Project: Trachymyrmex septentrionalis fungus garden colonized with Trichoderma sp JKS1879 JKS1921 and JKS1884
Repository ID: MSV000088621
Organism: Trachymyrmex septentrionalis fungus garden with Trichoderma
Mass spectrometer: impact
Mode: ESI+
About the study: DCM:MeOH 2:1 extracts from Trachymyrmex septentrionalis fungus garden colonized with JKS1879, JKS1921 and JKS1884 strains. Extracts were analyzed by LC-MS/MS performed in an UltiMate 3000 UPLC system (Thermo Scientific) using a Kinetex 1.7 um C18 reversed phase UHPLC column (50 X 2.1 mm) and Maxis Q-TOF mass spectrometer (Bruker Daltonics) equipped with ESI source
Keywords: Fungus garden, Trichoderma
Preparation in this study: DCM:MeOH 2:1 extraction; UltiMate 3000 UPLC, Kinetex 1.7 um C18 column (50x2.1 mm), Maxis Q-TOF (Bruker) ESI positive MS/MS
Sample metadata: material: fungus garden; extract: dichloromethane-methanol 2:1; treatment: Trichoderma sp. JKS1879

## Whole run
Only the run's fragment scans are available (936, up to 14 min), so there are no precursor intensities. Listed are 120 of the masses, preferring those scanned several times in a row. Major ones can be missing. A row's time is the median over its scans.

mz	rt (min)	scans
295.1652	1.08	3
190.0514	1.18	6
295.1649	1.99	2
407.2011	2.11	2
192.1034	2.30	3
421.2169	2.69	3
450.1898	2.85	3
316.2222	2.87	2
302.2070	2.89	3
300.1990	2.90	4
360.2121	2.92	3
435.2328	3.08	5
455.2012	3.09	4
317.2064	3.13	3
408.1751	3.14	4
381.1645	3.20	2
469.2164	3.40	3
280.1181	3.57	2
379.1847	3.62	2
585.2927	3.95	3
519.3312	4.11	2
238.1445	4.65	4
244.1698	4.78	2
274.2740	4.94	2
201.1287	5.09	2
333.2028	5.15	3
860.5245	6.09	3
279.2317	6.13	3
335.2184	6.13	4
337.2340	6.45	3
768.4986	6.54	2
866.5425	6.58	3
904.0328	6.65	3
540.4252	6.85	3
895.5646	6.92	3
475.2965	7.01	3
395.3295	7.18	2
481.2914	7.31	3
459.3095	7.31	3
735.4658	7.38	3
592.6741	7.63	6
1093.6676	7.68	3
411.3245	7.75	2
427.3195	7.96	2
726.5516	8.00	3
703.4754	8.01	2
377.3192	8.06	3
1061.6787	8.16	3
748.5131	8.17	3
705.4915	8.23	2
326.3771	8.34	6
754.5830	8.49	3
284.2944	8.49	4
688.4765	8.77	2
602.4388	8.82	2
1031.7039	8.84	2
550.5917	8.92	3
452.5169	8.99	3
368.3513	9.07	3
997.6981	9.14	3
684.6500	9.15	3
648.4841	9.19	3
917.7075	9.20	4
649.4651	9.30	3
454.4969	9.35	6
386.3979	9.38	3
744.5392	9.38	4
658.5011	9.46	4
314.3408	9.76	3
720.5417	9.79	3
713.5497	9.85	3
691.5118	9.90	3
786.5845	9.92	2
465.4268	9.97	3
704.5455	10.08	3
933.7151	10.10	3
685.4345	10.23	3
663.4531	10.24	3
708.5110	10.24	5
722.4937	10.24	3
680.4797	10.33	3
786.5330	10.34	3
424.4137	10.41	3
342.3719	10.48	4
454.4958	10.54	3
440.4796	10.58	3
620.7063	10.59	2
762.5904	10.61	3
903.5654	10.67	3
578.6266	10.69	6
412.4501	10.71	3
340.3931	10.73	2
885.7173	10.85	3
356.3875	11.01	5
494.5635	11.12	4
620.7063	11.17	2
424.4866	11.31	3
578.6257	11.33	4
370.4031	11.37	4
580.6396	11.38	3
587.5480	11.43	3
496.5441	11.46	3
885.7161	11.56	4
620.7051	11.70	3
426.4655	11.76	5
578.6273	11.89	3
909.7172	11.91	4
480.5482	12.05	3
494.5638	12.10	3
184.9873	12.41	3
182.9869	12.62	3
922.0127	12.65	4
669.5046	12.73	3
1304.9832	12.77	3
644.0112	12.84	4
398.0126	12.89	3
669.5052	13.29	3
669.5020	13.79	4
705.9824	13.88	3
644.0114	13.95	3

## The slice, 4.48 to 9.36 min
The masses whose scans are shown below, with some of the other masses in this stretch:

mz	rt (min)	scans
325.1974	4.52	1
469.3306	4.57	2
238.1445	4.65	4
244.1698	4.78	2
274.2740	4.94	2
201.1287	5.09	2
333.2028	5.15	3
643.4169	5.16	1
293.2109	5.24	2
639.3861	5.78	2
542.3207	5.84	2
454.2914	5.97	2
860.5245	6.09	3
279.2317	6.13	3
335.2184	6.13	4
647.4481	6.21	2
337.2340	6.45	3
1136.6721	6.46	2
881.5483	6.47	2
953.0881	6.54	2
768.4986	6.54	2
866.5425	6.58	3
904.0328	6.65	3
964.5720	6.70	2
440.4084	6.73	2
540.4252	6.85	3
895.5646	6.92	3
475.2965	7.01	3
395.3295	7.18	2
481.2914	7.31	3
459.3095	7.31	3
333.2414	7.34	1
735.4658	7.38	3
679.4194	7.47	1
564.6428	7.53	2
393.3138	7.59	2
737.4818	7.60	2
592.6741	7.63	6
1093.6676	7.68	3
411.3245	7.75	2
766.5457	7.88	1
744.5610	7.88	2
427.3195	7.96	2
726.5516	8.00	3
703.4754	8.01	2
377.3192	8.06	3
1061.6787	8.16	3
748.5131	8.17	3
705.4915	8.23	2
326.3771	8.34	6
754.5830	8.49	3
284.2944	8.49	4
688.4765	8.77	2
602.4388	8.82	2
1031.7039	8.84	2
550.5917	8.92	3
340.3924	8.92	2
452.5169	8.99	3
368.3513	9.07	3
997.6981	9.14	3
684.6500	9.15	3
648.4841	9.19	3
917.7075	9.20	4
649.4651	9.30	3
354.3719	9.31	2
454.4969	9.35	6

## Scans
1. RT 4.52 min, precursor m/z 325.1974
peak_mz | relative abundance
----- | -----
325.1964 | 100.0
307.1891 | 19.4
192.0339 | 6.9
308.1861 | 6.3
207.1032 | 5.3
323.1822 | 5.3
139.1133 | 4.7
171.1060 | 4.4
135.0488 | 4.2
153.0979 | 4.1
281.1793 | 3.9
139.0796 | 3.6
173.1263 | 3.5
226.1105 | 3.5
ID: Mass differences fit H2O to 307.1891. By mass alone: 139.1133 C9H15O+.

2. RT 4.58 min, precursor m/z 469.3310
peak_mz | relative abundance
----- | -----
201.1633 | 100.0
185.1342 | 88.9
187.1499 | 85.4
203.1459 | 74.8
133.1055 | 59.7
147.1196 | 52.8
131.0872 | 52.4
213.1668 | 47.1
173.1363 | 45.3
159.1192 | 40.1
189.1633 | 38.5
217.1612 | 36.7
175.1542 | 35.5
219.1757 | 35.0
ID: Best ion formula, uncertain: C30H45O4+. Some main peaks are unassigned, so the spectrum may be mixed.

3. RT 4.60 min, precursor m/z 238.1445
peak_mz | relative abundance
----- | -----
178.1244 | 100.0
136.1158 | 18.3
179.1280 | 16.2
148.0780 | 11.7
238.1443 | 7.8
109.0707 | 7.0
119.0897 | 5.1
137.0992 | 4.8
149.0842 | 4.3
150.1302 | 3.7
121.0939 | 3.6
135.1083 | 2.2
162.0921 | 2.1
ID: Ion C13H20NO3+, likely [M+H]+ of C13H19NO3; structure open. A better scan would help confirm this.
Assigned peaks: m/z 178.1244 C11H16NO+ (loss of C2H4O2) | m/z 238.1443 C13H20NO3+ precursor

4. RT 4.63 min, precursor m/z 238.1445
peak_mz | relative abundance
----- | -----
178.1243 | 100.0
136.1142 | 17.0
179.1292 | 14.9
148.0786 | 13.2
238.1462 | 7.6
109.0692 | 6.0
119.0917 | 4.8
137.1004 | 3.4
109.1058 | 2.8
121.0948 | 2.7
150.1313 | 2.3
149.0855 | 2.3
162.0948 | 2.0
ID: Ion C13H20NO3+, likely [M+H]+ of C13H19NO3; structure open. A better scan would help confirm this.
Assigned peaks: m/z 178.1243 C11H16NO+ (loss of C2H4O2) | m/z 238.1462 C13H20NO3+ precursor

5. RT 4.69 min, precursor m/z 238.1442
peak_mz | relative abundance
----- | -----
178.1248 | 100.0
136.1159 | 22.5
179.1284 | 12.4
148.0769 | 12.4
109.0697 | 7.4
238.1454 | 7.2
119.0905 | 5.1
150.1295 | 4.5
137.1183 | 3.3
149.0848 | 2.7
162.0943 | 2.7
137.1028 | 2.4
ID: Ion C13H20NO3+, likely [M+H]+ of C13H19NO3; structure open. A better scan would help confirm this.
Assigned peaks: m/z 148.0769 C9H10NO+ (loss of C4H10O2) | m/z 150.1295 C10H16N+ (loss of C3H4O3) | m/z 178.1248 C11H16NO+ (loss of C2H4O2) | m/z 238.1454 C13H20NO3+ precursor

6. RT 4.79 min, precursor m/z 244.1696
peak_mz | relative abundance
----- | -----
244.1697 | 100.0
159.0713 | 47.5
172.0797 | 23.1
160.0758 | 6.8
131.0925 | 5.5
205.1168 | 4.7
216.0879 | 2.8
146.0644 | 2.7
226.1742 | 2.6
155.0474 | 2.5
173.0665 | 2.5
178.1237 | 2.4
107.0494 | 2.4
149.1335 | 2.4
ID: Best ion formula, uncertain: C16H22NO+. A better scan would help confirm this.

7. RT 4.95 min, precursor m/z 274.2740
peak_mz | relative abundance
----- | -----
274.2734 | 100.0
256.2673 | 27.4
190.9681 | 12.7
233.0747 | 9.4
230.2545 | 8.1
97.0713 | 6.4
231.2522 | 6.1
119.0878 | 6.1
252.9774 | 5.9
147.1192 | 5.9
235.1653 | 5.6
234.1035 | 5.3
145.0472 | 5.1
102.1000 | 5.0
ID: Best ion formula, uncertain: C16H36NO2+.

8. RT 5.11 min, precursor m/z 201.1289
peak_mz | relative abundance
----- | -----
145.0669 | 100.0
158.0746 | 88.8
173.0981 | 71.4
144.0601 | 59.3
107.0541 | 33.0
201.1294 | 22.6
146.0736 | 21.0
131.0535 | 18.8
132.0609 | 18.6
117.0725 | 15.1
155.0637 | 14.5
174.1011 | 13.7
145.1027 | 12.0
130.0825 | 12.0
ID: Mass differences fit C2H4 to 173.0981, C4H8 to 145.0669. By mass alone: 145.1027 C11H13+.

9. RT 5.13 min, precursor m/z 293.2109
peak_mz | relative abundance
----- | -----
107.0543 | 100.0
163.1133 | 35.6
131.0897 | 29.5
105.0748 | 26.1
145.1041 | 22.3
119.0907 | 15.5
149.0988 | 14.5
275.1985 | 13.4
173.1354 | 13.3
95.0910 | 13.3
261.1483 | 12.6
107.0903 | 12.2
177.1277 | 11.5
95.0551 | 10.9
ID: Ion formula C18H29O3+; adduct and structure open. A better scan would help confirm this. Some main peaks are unassigned, so the spectrum may be mixed.

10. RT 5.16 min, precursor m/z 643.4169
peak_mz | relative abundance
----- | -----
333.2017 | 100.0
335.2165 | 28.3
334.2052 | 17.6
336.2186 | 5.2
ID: Ranked ion formulas (unconfirmed): C31H64O11P+, score 0.08.

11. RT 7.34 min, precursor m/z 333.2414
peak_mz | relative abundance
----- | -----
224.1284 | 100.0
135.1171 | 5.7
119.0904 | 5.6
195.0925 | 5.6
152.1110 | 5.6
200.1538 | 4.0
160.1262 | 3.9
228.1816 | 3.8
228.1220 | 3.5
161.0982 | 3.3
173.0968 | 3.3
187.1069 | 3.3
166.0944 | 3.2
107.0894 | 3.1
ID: Best ion formula, uncertain: C21H33O3+. This spectrum alone may not be enough to confirm it. Some main peaks are unassigned, so the spectrum may be mixed.

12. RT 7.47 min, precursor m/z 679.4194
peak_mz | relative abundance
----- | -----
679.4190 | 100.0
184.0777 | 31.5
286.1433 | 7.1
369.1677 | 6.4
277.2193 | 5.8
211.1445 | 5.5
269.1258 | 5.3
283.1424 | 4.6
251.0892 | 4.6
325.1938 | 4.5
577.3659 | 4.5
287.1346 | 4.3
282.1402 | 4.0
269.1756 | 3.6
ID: Best ion formula, uncertain: C39H60NaO8+. Another ion of the same compound would help confirm this.
Assigned peaks: m/z 251.0892 C11H16NaO5+ | m/z 269.1258 C10H21O8+ | m/z 277.2193 C18H29O2+ | m/z 283.1424 C11H23O8+ | m/z 286.1433 C14H22O6+• | m/z 679.4190 C39H60NaO8+ precursor

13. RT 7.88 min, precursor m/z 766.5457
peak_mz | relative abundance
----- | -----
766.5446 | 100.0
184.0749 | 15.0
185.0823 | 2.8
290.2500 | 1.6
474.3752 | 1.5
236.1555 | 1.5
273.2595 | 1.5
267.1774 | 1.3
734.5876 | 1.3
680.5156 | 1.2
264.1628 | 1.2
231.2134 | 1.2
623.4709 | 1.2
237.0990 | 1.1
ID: No confident match or formula.

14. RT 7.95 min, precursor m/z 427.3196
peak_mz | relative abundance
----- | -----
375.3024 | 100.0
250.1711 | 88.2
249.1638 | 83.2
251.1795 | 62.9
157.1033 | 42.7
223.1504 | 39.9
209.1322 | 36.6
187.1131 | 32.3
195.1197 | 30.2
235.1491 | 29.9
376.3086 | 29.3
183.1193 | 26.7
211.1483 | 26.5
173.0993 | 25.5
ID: Best ion formula, uncertain: C28H43O3+.

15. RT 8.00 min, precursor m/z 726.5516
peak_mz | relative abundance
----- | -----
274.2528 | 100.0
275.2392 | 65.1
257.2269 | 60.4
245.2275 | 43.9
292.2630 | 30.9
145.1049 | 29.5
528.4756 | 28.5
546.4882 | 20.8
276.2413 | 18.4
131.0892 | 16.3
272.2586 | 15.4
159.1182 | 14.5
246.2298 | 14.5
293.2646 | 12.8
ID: Ion C41H76NO9+, likely [M+H]+ of C41H75NO9; structure open.
Assigned peaks: m/z 159.1182 C12H15+ | m/z 245.2275 C18H29+ | m/z 257.2269 C19H29+ | m/z 272.2586 C16H34NO2+ | m/z 274.2528 C19H32N+ | m/z 275.2392 C19H31O+ | m/z 292.2630 C19H34NO+

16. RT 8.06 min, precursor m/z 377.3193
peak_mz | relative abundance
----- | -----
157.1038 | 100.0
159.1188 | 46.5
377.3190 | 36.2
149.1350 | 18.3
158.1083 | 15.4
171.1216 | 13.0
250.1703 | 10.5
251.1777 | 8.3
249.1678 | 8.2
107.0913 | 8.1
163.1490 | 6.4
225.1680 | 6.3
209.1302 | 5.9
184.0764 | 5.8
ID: Best ion formula, uncertain: C28H41+. A better scan would help confirm this. Some main peaks are unassigned, so the spectrum may be mixed.

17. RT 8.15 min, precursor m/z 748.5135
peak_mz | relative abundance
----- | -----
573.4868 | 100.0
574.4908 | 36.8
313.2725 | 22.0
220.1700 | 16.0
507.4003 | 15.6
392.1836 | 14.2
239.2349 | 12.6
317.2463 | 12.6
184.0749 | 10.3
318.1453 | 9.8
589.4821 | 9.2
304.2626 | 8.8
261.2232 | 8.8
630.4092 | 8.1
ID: Ion C39H75NO10P+, likely [M+H]+ of C39H74NO10P; structure open.
Assigned peaks: m/z 184.0749 C5H15NO4P+ | m/z 220.1700 C14H22NO+ | m/z 261.2232 C18H29O+ | m/z 392.1836 C17H31NO7P+ | m/z 507.4003 C31H56O3P+

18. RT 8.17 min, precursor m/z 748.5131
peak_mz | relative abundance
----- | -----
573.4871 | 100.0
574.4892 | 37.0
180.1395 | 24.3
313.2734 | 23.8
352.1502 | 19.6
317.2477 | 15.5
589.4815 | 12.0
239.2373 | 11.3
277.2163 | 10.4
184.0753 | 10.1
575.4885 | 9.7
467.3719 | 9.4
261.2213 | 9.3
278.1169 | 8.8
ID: Ion C39H75NO10P+, likely [M+H]+ of C39H74NO10P; structure open. Class: Glycerophospholipids.
Assigned peaks: m/z 180.1395 C11H18NO+ | m/z 239.2373 C16H31O+ | m/z 261.2213 C18H29O+ | m/z 277.2163 C18H29O2+ | m/z 313.2734 C19H37O3+ | m/z 317.2477 C21H33O2+ | m/z 575.4885 C33H67O7+

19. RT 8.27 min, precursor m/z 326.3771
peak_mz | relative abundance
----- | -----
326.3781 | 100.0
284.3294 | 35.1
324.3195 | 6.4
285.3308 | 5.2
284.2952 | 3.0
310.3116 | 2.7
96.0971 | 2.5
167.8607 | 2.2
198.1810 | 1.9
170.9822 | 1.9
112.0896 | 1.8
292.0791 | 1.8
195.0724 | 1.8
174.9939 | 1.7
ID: Best ion formula, uncertain: C22H48N+. A better scan would help confirm this.

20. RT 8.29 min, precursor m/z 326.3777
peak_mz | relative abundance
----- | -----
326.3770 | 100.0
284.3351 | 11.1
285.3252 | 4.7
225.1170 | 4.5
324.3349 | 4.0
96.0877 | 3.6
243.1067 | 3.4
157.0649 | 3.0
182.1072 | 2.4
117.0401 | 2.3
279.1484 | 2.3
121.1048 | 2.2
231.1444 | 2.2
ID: Best ion formula, uncertain: C22H48N+.

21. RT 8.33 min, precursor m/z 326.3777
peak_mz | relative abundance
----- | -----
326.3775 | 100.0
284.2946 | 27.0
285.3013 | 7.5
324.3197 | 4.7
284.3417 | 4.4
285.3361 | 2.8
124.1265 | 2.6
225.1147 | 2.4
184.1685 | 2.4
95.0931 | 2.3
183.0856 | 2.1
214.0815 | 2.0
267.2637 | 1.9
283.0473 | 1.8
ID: Best ion formula, uncertain: C22H48N+. A better scan would help confirm this.

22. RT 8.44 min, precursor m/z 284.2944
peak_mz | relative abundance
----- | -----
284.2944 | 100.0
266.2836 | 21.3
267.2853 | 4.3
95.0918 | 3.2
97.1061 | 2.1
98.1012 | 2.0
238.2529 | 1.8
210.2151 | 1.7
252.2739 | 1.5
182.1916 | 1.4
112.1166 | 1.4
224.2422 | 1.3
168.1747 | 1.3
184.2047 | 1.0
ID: Ion C18H38NO+, likely [M+H]+ of C18H37NO; structure open. A better scan would help confirm this.
Assigned peaks: m/z 168.1747 C11H22N+ | m/z 182.1916 C12H24N+ | m/z 238.2529 C16H32N+ (loss of C2H6O) | m/z 266.2836 C18H36N+ (loss of H2O) | m/z 284.2944 C18H38NO+ precursor

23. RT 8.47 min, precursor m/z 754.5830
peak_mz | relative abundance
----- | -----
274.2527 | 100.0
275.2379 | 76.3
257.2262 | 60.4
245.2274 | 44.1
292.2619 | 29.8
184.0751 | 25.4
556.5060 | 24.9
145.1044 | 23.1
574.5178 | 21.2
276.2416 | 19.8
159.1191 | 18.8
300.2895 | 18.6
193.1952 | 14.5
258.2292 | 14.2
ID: Ion C43H80NO9+, likely [M+H]+ of C43H79NO9; structure open.
Assigned peaks: m/z 193.1952 C14H25+ | m/z 245.2274 C18H29+ | m/z 257.2262 C19H29+ | m/z 274.2527 C19H32N+ | m/z 275.2379 C19H31O+ | m/z 300.2895 C18H38NO2+

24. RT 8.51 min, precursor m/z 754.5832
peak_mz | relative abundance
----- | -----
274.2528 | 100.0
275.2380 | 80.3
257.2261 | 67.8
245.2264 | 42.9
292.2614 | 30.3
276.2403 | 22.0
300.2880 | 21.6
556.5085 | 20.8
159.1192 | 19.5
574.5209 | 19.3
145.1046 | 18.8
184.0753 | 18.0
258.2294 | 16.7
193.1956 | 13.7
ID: Ion C43H80NO9+, likely [M+H]+ of C43H79NO9; structure open.
Assigned peaks: m/z 184.0753 C12H10NO+ | m/z 193.1956 C14H25+ | m/z 245.2264 C18H29+ | m/z 257.2261 C19H29+ | m/z 274.2528 C19H32N+ | m/z 275.2380 C19H31O+ | m/z 574.5209 C37H68NO3+

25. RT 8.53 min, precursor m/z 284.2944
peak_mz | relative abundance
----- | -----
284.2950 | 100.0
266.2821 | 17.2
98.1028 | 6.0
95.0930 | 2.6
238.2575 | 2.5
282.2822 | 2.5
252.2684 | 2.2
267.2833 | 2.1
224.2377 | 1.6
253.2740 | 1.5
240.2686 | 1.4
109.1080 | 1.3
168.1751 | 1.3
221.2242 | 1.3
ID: Ion formula C18H38NO+; adduct and structure open.

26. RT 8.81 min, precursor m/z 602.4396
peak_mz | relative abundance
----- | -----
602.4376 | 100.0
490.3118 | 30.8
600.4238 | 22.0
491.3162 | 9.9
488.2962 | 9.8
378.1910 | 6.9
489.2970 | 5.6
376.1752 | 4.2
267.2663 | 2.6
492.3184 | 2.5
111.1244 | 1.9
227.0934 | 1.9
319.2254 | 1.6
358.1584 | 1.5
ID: Best ion formula, uncertain: C34H61NNaO6+. A better scan would help confirm this.

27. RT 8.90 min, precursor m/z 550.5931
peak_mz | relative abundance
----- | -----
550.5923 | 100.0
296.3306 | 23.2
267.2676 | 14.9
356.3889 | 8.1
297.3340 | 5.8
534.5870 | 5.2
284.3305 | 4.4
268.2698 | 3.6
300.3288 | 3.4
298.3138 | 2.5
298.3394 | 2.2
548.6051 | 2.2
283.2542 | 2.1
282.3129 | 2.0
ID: Best ion formula, uncertain: C37H76NO+. A better scan would help confirm this.
Assigned peaks: m/z 267.2676 C18H35O+ | m/z 284.3305 C19H42N+ | m/z 296.3306 C20H42N+ | m/z 298.3138 C19H40NO+ | m/z 300.3288 C19H42NO+ | m/z 356.3889 C23H50NO+ | m/z 550.5923 C37H76NO+ precursor

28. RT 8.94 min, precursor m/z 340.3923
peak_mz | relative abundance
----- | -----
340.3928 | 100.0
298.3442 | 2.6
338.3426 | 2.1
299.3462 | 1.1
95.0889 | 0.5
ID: Best ion formula, uncertain: C23H50N+. A better scan would help confirm this.

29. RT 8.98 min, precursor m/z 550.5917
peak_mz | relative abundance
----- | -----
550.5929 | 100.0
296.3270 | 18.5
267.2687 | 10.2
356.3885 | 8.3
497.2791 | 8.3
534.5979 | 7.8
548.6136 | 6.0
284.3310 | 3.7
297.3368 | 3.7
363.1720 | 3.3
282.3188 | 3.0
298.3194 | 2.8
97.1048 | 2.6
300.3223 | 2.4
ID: Best ion formula, uncertain: C37H76NO+. A better scan would help confirm this.

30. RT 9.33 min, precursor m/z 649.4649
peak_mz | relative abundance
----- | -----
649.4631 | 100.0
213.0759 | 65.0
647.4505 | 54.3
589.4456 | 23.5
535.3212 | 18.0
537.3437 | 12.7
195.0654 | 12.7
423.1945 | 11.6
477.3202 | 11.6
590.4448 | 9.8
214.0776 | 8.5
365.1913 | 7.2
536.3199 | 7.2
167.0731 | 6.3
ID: Mass differences fit C2H4O2 to 589.4456.

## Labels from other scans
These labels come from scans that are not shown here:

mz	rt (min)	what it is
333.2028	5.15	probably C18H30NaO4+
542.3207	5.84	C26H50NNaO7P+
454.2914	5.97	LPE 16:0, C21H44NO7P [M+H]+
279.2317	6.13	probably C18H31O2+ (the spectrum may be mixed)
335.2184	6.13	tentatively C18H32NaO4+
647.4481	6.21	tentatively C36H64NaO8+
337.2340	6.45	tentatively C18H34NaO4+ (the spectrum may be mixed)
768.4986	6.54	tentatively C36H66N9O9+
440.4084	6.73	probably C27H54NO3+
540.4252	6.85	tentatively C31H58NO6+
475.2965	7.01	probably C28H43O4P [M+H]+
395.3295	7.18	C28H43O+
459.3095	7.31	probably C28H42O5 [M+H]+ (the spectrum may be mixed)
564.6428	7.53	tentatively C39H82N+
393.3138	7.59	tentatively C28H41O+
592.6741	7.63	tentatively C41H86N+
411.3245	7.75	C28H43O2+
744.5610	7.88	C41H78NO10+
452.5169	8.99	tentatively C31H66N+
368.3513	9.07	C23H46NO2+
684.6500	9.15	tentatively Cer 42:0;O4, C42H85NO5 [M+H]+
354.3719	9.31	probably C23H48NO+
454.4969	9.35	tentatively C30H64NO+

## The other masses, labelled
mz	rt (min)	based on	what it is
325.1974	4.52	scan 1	no label
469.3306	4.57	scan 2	tentatively C30H45O4+ (the spectrum may be mixed)
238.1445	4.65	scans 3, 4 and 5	probably C13H19NO3 [M+H]+
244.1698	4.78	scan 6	tentatively C16H22NO+
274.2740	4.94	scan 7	tentatively C16H36NO2+
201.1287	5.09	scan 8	no label
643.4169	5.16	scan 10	no label
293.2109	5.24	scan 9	probably C18H29O3+ (the spectrum may be mixed)
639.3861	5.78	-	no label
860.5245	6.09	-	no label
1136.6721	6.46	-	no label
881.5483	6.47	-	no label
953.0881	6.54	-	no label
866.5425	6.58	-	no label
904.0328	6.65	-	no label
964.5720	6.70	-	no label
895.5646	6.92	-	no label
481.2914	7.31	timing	probably [M+Na]+ of the molecule that gives 459.3095 (C28H42O5)
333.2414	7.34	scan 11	tentatively C21H33O3+ (the spectrum may be mixed)
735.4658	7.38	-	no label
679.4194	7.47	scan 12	tentatively C39H60NaO8+
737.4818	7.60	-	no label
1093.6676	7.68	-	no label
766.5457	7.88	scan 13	no label
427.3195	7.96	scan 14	tentatively C28H43O3+
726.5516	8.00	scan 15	probably C41H75NO9 [M+H]+
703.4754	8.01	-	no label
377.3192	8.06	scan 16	tentatively C28H41+ (the spectrum may be mixed)
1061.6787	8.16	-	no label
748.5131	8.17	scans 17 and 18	probably C39H74NO10P [M+H]+
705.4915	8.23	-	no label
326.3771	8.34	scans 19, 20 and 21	tentatively C22H48N+
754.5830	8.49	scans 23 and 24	probably C43H79NO9 [M+H]+
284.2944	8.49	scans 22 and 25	probably C18H37NO [M+H]+
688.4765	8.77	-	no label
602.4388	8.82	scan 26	tentatively C34H61NNaO6+
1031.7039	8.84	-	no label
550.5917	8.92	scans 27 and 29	tentatively C37H76NO+
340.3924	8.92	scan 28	tentatively C23H50N+
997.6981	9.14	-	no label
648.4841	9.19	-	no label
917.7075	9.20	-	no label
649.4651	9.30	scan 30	no label

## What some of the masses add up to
- At 7.31 min, 2 masses probably come from one molecule, C28H42O5: 459.3095 [M+H]+ and 481.2914 [M+Na]+.